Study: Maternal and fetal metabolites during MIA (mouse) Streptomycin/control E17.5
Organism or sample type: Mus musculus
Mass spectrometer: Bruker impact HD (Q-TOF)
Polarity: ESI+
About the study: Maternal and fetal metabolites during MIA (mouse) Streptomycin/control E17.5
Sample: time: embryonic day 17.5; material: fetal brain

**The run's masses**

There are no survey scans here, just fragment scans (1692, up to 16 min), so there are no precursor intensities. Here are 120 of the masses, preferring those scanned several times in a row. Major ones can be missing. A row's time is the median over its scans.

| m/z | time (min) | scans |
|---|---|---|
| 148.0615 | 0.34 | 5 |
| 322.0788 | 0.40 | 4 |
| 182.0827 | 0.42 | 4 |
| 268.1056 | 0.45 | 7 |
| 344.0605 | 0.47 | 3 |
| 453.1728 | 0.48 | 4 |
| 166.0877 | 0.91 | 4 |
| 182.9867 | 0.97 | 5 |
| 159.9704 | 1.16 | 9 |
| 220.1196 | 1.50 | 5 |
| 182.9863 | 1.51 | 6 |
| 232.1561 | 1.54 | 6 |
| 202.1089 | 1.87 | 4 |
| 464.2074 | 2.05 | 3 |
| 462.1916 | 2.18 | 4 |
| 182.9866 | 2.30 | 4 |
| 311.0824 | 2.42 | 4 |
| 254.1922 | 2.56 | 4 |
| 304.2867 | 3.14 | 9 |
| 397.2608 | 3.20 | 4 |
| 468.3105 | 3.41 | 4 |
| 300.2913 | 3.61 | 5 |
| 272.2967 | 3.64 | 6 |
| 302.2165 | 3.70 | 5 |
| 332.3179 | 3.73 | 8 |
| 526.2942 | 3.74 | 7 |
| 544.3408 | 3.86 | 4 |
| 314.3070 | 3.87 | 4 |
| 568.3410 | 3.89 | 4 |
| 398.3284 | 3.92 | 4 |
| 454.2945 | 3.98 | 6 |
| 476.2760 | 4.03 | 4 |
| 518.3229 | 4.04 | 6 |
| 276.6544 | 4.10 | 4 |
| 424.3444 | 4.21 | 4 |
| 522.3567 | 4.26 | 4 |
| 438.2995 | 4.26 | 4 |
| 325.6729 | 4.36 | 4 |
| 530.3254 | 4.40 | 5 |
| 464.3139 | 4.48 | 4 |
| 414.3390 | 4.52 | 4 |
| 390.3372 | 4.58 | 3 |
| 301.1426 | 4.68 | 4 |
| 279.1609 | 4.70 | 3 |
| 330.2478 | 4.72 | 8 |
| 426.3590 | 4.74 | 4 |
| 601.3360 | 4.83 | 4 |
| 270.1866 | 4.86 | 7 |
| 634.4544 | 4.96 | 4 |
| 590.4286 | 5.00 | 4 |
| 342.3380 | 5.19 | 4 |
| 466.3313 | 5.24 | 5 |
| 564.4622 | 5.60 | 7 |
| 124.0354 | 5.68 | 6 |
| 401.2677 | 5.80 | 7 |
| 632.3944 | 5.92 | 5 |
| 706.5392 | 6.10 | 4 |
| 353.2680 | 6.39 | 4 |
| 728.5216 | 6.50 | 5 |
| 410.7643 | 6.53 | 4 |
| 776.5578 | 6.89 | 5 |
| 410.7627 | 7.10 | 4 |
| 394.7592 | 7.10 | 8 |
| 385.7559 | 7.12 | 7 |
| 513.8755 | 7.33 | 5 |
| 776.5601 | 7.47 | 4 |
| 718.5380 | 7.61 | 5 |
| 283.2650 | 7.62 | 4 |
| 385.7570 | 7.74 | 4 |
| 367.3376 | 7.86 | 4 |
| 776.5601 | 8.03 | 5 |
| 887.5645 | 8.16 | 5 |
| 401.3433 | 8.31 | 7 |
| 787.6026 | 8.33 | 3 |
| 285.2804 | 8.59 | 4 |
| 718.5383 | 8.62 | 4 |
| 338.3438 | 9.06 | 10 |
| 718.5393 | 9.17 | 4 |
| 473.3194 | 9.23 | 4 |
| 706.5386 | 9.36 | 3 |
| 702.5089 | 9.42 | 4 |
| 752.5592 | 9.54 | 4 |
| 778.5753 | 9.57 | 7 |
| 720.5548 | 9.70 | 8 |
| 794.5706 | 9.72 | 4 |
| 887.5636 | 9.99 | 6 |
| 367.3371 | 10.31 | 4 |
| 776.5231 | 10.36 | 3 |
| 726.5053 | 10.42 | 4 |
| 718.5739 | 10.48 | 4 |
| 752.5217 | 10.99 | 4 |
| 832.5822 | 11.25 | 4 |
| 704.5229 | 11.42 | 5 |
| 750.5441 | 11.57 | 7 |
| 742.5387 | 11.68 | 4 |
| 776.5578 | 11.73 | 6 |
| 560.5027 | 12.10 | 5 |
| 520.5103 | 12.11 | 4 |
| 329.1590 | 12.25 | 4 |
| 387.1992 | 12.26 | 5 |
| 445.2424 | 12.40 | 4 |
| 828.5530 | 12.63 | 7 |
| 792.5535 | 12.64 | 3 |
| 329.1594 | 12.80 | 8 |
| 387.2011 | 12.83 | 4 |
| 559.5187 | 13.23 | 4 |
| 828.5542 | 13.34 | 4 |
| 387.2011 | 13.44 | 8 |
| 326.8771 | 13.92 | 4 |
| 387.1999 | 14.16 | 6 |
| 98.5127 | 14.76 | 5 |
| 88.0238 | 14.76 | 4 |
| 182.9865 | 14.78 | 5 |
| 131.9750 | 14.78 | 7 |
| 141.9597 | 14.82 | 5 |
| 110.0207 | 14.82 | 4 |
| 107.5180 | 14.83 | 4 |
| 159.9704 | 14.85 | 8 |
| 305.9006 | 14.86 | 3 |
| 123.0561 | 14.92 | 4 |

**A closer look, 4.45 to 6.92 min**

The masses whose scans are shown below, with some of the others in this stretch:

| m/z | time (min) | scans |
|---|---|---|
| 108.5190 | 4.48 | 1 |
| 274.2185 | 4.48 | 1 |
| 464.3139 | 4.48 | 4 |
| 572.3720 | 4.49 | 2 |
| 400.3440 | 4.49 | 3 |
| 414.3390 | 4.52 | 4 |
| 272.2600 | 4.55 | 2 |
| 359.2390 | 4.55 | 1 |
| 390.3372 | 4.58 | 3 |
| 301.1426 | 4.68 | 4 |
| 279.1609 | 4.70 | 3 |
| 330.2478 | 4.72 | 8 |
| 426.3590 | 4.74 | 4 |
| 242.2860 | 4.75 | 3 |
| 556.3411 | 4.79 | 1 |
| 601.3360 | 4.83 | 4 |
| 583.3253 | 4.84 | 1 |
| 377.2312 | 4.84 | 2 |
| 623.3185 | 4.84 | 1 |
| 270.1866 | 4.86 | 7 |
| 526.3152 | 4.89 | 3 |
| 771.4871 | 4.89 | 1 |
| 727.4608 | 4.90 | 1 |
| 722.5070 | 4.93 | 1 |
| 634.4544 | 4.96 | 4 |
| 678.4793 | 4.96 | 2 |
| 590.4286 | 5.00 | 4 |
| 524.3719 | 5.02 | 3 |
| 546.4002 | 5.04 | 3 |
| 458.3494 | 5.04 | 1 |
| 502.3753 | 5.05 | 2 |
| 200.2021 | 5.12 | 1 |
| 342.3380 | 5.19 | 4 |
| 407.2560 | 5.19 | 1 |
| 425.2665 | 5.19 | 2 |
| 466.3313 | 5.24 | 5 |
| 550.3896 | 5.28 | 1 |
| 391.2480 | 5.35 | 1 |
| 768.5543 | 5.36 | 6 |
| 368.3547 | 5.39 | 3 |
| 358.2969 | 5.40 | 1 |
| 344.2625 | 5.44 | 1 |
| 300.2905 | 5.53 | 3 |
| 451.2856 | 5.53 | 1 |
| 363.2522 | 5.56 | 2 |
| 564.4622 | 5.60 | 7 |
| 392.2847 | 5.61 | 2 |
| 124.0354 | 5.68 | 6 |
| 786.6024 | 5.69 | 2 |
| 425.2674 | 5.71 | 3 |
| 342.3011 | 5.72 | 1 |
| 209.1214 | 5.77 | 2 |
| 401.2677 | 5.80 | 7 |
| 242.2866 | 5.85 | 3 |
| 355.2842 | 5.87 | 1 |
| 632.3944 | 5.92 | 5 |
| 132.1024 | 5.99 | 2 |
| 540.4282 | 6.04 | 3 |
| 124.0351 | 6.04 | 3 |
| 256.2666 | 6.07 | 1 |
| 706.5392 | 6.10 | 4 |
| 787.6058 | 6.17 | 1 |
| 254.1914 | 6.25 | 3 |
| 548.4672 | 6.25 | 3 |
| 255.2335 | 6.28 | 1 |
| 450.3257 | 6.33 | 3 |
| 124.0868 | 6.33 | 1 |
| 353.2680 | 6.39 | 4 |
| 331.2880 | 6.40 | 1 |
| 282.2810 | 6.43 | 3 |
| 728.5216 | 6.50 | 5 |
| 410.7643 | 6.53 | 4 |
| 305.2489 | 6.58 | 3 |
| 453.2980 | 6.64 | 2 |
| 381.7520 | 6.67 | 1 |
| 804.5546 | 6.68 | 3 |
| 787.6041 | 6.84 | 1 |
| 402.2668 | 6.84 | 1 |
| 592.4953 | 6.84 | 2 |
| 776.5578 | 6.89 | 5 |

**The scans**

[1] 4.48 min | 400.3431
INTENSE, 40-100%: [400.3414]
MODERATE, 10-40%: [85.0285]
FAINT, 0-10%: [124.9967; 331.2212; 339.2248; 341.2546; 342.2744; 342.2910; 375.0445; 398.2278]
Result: Ion formula probably C23H46NO4+. Class: Fatty Acyls.
Peak assignments:
  400.3414 C23H46NO4+ (precursor)
  85.0285 C4H5O2+

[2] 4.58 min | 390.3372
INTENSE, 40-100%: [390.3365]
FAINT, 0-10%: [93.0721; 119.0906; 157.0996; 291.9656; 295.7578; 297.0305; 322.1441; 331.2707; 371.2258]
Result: Ion formula probably C25H44NO2+. This scan alone may not settle the call.

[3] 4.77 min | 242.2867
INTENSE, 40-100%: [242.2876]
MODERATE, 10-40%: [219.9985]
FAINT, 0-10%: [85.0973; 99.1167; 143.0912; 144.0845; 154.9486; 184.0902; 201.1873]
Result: Ion formula probably C16H36N+. This scan alone may not settle the call.

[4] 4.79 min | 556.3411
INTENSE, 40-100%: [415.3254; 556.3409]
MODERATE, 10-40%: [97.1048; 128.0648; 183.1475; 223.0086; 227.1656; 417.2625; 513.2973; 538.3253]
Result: Ion formula probably C29H51NO7P+. This scan alone may not settle the call.

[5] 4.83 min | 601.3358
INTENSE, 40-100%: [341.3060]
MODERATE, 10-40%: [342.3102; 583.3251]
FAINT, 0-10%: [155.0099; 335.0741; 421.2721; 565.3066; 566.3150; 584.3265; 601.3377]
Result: Lipid LPI 18:0 (C27H53O12P, [M+H]+); chains and positions are not fixed.
Peak assignments:
  601.3377 C27H54O12P+ (precursor)
  583.3251 C27H52O11P+ loss of H2O
  421.2721 C21H42O6P+
  341.3060 C21H41O3+
  335.0741 C9H20O11P+
  155.0099 C3H8O5P+

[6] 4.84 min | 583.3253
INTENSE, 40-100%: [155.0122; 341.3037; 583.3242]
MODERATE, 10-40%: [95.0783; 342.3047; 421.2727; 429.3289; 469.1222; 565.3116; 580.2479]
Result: Appears at about the same time as scan 5, and the two masses fit one molecule, C27H53O12P, as [M+H]+ there and [M+H-H2O]+ here. Tentatively the lipid LPI 18:0 (C27H53O12P, [M+H-H2O]+). Another ion of the same compound would help confirm this.
Peak assignments:
  583.3242 C27H52O11P+ (precursor)
  565.3116 C27H50O10P+ loss of H2O
  421.2727 C21H42O6P+
  341.3037 C21H41O3+

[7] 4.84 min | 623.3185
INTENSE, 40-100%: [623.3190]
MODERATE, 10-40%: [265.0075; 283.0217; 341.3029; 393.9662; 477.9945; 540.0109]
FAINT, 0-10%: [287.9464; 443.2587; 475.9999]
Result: Elutes with scan 5, and the two masses fit one molecule, C27H53O12P, as [M+H]+ there and [M+Na]+ here. That would make the ion C27H53NaO12P+.

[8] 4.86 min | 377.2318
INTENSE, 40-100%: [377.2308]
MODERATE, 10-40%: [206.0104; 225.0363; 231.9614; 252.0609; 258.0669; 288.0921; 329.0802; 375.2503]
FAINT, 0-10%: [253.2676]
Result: Ion formula probably C20H34NaO5+. Another ion of the same compound would help confirm this.

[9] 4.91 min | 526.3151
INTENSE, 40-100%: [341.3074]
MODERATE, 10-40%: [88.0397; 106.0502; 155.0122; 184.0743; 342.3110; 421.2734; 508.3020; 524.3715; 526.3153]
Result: Tentatively the lipid LPS 18:0 (C24H48NO9P, [M+H]+).
Peak assignments:
  526.3153 C24H49NO9P+ (precursor)
  508.3020 C24H47NO8P+ loss of H2O
  421.2734 C21H42O6P+
  341.3074 C21H41O3+
  184.0743 C5H15NO4P+
  106.0502 C3H8NO3+
  88.0397 C3H6NO2+

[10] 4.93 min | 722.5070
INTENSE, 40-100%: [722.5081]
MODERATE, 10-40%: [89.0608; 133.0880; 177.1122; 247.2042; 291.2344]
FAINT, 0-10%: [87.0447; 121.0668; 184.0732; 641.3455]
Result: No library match. Formula: undetermined. Small ions: 89.0608 C4H9O2+, 87.0447 C4H7O2+.

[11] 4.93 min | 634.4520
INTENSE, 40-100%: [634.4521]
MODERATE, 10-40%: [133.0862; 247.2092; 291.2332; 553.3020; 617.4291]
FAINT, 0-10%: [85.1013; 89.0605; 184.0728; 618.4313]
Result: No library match. Formula: undetermined. Losses from the precursor: NH3 to 617.4291. Small ions: 89.0605 C4H9O2+, 85.1013 C6H13+.

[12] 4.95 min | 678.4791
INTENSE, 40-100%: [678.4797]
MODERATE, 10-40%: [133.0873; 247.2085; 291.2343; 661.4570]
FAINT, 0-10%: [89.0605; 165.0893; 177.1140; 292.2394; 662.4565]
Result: Ion formula probably C35H68NO11+.
Peak assignments:
  678.4797 C35H68NO11+ (precursor)
  662.4565 C34H64NO11+ loss of CH4
  661.4570 C35H65O11+ loss of NH3
  291.2343 C19H31O2+
  247.2085 C17H27O+
  177.1140 C8H17O4+
  133.0873 C6H13O3+
  89.0605 C4H9O2+

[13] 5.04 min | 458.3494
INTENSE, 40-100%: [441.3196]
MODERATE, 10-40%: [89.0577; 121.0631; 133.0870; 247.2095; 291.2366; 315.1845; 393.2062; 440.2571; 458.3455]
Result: Likely formula C25H44O6 ([M+NH4]+, ion C25H48NO6+). Class: Benzene and substituted derivatives. This scan alone may not settle the call.
Possible structures for C25H44O6 [M+NH4]+ (probability):
  CCCCCCC(C)(C)c1ccc(OCCOCCOCCOCCOCCO)cc1 (0.45)
  CCCCCCCCCc1ccc(OCCOCCOCCOCCOCCO)cc1 (0.05)
  CCC(C)CCC(CC)c1ccc(OCCOCCOCCOCCOCCO)cc1 (0.03)
  CCCCCC(C)(CC)c1ccc(OCCOCCOCCOCCOCCO)cc1 (0.03)
  other (0.44)
Peak assignments:
  458.3455 C25H48NO6+ (precursor)
  441.3196 C25H45O6+ loss of NH3
  315.1845 C16H27O6+

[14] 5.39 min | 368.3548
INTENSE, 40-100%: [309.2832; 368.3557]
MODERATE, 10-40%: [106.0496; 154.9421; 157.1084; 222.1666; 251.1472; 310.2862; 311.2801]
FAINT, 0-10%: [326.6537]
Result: Ion formula probably C23H46NO2+. This scan alone may not settle the call.

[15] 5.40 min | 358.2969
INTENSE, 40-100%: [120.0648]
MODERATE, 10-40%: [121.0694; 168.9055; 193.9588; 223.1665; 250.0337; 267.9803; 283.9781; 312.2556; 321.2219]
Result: Ion formula probably C20H40NO4+. Class: Carboxylic acids and derivatives.
Peak assignments:
  312.2556 C18H34NO3+ loss of C2H6O
  120.0648 C4H10NO3+

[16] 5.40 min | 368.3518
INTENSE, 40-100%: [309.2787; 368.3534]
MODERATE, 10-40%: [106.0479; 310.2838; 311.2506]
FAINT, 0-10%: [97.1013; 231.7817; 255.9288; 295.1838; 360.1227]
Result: Ion formula probably C23H46NO2+.
Peak assignments:
  368.3534 C23H46NO2+ (precursor)
  309.2787 C20H37O2+ loss of C3H9N
  97.1013 C7H13+

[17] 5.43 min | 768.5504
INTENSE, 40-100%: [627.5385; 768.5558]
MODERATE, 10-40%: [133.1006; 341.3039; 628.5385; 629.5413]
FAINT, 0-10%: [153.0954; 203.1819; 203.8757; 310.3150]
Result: The ion is C43H79NO8P+. Class: Glycerophospholipids.
Peak assignments:
  768.5558 C43H79NO8P+ (precursor)
  627.5385 C41H71O4+
  341.3039 C21H41O3+
  310.3150 C20H40NO+
  203.1819 C15H23+
  133.1006 C10H13+

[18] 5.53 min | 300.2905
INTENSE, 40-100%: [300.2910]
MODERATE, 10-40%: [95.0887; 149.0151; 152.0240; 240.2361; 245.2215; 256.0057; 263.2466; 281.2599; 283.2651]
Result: The ion is C18H38NO2+. Much of the strong signal is not assigned to this ion.

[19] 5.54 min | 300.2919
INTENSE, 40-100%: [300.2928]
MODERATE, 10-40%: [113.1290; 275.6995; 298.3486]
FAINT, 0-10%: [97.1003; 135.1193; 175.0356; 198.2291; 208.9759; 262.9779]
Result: Ion formula probably C18H38NO2+. This scan alone may not settle the call.

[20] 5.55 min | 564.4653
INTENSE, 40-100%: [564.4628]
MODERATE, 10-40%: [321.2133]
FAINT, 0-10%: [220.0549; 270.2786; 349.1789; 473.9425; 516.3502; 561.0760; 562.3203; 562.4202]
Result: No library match. Formula: undetermined.

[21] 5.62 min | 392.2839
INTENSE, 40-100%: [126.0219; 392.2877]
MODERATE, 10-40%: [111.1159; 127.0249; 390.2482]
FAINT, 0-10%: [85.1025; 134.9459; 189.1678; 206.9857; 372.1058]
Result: Tentatively Tau-C18:0, CCCCCCCCCCCCCCCCCC(=O)NCCS(=O)(=O)O or a related isomer (C20H41NO4S, [M+H]+). Class: Fatty Acyls.
Peak assignments:
  392.2877 C20H42NO4S+ (precursor)
  189.1678 C11H25S+
  126.0219 C2H8NO3S+
  111.1159 C8H15+
  85.1025 C6H13+

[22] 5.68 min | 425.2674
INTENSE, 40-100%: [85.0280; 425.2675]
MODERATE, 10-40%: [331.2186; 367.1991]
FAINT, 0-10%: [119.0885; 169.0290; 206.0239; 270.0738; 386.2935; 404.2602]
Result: Ion formula probably C25H38NaO4+. Another ion of the same compound would help confirm this.

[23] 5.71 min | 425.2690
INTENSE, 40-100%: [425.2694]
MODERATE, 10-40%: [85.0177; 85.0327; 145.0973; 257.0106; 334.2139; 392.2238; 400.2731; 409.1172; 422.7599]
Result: Ion formula probably C25H38NaO4+. Another ion of the same compound would help confirm this.

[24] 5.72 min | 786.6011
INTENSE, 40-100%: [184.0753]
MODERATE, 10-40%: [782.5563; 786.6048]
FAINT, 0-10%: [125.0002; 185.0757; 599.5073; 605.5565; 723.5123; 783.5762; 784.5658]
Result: The ion is C44H85NO8P+. Class: Glycerophospholipids.
Peak assignments:
  786.6048 C44H85NO8P+ (precursor)
  605.5565 C39H73O4+
  125.0002 C2H6O4P+

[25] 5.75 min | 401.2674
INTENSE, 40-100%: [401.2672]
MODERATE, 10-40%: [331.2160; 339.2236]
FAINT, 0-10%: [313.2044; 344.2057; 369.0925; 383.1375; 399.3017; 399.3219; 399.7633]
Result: Ion formula probably C23H38NaO4+. Another ion of the same compound would help confirm this.

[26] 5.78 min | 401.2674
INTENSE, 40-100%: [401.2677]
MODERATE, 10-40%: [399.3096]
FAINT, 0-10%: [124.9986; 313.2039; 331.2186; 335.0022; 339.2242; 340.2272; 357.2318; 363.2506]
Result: Ion formula probably C23H38NaO4+. Another ion of the same compound would help confirm this.

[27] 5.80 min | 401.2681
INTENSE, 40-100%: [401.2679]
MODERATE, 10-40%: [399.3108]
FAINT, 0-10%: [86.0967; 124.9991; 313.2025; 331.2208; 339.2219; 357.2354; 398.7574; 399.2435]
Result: The ion is C23H38NaO4+. Another ion of the same compound would help confirm this.

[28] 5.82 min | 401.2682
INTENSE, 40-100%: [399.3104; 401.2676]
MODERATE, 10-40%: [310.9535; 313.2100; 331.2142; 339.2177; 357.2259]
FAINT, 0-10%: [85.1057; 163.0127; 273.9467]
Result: Ion formula probably C23H38NaO4+. Another ion of the same compound would help confirm this. Much of the strong signal is not assigned to this ion.

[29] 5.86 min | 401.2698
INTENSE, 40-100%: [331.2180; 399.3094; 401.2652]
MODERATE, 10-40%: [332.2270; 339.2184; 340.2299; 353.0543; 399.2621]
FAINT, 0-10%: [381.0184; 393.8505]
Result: Ion formula probably C23H38NaO4+. Another ion of the same compound would help confirm this. Much of the strong signal is not assigned to this ion.

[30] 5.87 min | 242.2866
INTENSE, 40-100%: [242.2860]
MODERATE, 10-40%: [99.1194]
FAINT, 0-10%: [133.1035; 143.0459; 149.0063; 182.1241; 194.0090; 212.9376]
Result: Ion formula probably C16H36N+. This scan alone may not settle the call.

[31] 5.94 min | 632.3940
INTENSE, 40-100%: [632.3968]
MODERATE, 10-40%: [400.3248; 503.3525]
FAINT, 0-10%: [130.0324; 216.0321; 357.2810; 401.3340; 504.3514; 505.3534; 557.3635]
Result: Likely formula C31H57N3O8S ([M+H]+, ion C31H58N3O8S+). Class: Carboxylic acids and derivatives.
Possible structures for C31H57N3O8S [M+H]+ (probability):
  CCCCCCCCCCCCCCCCCCOC(=O)CCSCC(NC(=O)CCC(N)C(=O)O)C(=O)NCC(=O)O (in silico) (0.22)
  other (0.78)
Peak assignments:
  632.3968 C31H58N3O8S+ (precursor)
  557.3635 C29H53N2O6S+ loss of C2H5NO2
  503.3525 C26H51N2O5S+
  130.0324 C5H8NOS+

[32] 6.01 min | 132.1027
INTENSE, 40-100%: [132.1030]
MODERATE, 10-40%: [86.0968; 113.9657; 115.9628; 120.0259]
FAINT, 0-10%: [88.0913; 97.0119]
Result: The ion is C6H14NO2+. This scan alone may not settle the call.

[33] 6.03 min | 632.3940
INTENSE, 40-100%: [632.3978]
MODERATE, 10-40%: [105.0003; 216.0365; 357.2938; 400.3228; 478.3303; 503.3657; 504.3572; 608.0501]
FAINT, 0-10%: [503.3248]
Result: Likely formula C31H57N3O8S ([M+H]+, ion C31H58N3O8S+). Class: Carboxylic acids and derivatives. This scan alone may not settle the call.
Possible structures for C31H57N3O8S [M+H]+ (probability):
  CCCCCCCCCCCCCCCCCCOC(=O)CCSCC(NC(=O)CCC(N)C(=O)O)C(=O)NCC(=O)O (in silico) (0.18)
  other (0.82)
Peak assignments:
  632.3978 C31H58N3O8S+ (precursor)
  503.3248 C30H47O4S+
  105.0003 C3H5O2S+

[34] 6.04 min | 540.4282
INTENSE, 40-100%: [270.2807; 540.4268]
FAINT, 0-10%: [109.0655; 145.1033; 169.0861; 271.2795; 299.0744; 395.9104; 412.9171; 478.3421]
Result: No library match. Candidate ion formulas, none certain: C31H58NO6+, score 0.24.

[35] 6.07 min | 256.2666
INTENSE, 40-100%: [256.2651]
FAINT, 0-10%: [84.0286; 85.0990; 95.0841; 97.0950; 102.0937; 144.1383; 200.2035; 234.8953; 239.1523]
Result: Ion formula probably C16H34NO+. This scan alone may not settle the call.

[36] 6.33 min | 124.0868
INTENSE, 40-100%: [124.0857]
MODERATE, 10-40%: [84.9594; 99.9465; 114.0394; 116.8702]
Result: Ion formula probably C6H10N3+.

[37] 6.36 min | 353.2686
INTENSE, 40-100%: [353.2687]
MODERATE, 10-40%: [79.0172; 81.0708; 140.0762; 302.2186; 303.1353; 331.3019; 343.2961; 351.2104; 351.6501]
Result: The ion is C19H38NaO4+. Another ion of the same compound would help confirm this.

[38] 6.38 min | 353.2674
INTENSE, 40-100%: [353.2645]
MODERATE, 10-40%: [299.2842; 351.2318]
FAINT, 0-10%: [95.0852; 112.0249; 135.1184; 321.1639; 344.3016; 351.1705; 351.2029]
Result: Ion formula probably C19H38NaO4+. Another ion of the same compound would help confirm this.

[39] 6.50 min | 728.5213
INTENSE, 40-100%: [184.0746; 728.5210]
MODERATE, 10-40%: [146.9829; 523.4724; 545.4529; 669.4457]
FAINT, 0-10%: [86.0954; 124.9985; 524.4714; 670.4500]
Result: Ion formula probably C38H76NNaO8P+. Class: Glycerophospholipids.
Peak assignments:
  728.5210 C38H76NNaO8P+ (precursor)
  669.4457 C35H67NaO8P+ loss of C3H9N
  146.9829 C2H5NaO4P+
  86.0954 C5H12N+

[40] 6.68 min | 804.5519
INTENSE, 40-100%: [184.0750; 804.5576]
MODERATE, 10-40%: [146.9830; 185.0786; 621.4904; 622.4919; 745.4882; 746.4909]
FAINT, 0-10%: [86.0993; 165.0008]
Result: The ion is C44H80NNaO8P+. Class: Glycerophospholipids.
Peak assignments:
  804.5576 C44H80NNaO8P+ (precursor)
  745.4882 C41H71NaO8P+ loss of C3H9N
  146.9830 C2H5NaO4P+

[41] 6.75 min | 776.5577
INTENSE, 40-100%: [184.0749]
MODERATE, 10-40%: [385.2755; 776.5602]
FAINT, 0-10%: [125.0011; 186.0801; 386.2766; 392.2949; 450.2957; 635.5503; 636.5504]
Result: The ion is C45H79NO7P+. Class: Glycerophospholipids.
Peak assignments:
  776.5602 C45H79NO7P+ (precursor)
  125.0011 C2H6O4P+

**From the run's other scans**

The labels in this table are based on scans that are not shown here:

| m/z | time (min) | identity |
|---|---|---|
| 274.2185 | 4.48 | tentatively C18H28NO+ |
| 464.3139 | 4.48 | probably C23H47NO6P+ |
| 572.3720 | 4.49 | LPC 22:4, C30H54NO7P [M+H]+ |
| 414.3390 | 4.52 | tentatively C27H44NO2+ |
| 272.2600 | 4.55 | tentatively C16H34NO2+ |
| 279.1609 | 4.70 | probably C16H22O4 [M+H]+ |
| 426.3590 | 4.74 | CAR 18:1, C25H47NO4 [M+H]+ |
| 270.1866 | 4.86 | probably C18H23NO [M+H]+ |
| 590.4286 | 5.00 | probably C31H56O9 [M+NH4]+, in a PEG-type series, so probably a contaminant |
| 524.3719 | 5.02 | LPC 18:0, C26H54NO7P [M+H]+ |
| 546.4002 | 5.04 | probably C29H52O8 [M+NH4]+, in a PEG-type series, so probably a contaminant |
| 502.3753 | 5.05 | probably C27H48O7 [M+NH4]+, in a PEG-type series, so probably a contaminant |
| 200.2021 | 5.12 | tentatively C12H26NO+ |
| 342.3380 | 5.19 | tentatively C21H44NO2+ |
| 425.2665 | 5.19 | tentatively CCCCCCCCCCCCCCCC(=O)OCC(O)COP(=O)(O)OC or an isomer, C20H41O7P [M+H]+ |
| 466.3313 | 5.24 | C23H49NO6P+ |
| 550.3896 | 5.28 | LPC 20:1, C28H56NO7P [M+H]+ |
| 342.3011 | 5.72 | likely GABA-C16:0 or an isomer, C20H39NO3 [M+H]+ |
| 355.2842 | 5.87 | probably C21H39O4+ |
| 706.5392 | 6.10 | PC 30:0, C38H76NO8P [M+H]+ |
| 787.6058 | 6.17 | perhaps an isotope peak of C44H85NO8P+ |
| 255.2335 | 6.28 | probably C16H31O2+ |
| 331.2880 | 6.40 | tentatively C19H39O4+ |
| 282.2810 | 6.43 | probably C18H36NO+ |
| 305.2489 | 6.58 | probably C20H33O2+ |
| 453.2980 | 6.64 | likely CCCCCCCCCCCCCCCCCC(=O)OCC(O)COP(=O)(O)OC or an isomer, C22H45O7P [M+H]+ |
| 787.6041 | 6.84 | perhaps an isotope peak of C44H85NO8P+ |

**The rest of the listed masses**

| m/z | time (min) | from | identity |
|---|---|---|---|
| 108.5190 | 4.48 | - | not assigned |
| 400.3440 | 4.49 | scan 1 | tentatively C23H46NO4+ |
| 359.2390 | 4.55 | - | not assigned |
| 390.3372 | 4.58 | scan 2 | tentatively C25H44NO2+ |
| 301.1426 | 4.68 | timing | probably [M+Na]+ of the molecule that gives 279.1609 (C16H22O4) |
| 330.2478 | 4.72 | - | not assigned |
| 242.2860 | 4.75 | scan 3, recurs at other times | tentatively C16H36N+ (perhaps background, or a peak's tail) |
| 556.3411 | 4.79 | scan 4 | tentatively C29H51NO7P+ |
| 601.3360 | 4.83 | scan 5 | LPI 18:0, C27H53O12P [M+H]+ |
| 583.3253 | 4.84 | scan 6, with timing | probably [M+H-H2O]+ of the molecule that gives 601.3360 (LPI 18:0) |
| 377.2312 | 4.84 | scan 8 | tentatively C20H34NaO5+ |
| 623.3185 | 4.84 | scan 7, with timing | probably [M+Na]+ of the molecule that gives 601.3360 (LPI 18:0) |
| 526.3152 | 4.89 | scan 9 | tentatively LPS 18:0, C24H48NO9P [M+H]+ |
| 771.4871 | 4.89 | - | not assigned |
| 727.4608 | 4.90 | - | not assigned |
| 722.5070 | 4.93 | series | probably a PEG-type polymer or detergent, one of a series with steps of C2H4O |
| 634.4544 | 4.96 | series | probably a PEG-type polymer or detergent, one of a series with steps of C2H4O |
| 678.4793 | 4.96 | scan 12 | tentatively C35H68NO11+, in a PEG-type series, so probably a contaminant |
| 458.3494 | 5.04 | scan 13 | probably C25H44O6 [M+NH4]+, in a PEG-type series, so probably a contaminant |
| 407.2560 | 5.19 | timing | probably [M+H-H2O]+ of the molecule that gives 425.2665 (tentatively CCCCCCCCCCCCCCCC(=O)OCC(O)COP(=O)(O)OC or an isomer) |
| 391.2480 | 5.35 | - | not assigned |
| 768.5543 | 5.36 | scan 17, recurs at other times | C43H79NO8P+ (perhaps background, or a peak's tail) |
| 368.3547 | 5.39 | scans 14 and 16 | tentatively C23H46NO2+ |
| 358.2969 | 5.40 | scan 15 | tentatively C20H40NO4+ |
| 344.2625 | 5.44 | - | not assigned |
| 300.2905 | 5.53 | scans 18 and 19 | probably C18H38NO2+ (the spectrum may be mixed) |
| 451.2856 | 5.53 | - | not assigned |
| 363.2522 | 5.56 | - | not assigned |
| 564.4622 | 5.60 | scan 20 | not assigned |
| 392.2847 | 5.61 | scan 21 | tentatively Tau-C18:0 or an isomer, C20H41NO4S [M+H]+ |
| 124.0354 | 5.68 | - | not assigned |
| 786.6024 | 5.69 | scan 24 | C44H85NO8P+ |
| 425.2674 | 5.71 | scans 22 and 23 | tentatively C25H38NaO4+ |
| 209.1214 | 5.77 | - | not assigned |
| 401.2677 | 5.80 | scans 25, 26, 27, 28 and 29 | tentatively C23H38NaO4+ |
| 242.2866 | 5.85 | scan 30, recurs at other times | tentatively C16H36N+ (perhaps background, or a peak's tail) |
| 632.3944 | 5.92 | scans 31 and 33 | probably C31H57N3O8S [M+H]+ |
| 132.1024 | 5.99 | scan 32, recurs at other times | probably C6H14NO2+ (perhaps background, or a peak's tail) |
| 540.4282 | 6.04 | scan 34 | not assigned |
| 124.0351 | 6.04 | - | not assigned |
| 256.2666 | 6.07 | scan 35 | tentatively C16H34NO+ |
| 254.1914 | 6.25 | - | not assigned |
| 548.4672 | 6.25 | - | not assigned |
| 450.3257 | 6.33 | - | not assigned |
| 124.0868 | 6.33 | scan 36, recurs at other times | tentatively C6H10N3+ (perhaps background, or a peak's tail) |
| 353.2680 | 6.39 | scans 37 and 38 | probably C19H38NaO4+ |
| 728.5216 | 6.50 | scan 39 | tentatively C38H76NNaO8P+ |
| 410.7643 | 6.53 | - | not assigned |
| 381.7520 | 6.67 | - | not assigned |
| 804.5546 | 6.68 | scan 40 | C44H80NNaO8P+ |
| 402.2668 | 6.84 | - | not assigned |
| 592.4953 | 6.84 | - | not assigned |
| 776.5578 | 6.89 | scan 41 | C45H79NO7P+ |

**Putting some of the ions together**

- At 4.70 min, 2 masses probably come from one molecule, C16H22O4: 279.1609 [M+H]+ and 301.1426 [M+Na]+.
- At 4.83 min, 3 masses probably come from one molecule, LPI 18:0 (C27H53O12P): 601.3360 [M+H]+, 623.3185 [M+Na]+ and 583.3253 [M+H-H2O]+.
- At 5.19 min, 2 masses probably come from one molecule, tentatively CCCCCCCCCCCCCCCC(=O)OCC(O)COP(=O)(O)OC or an isomer (C20H41O7P): 425.2665 [M+H]+ and 407.2560 [M+H-H2O]+.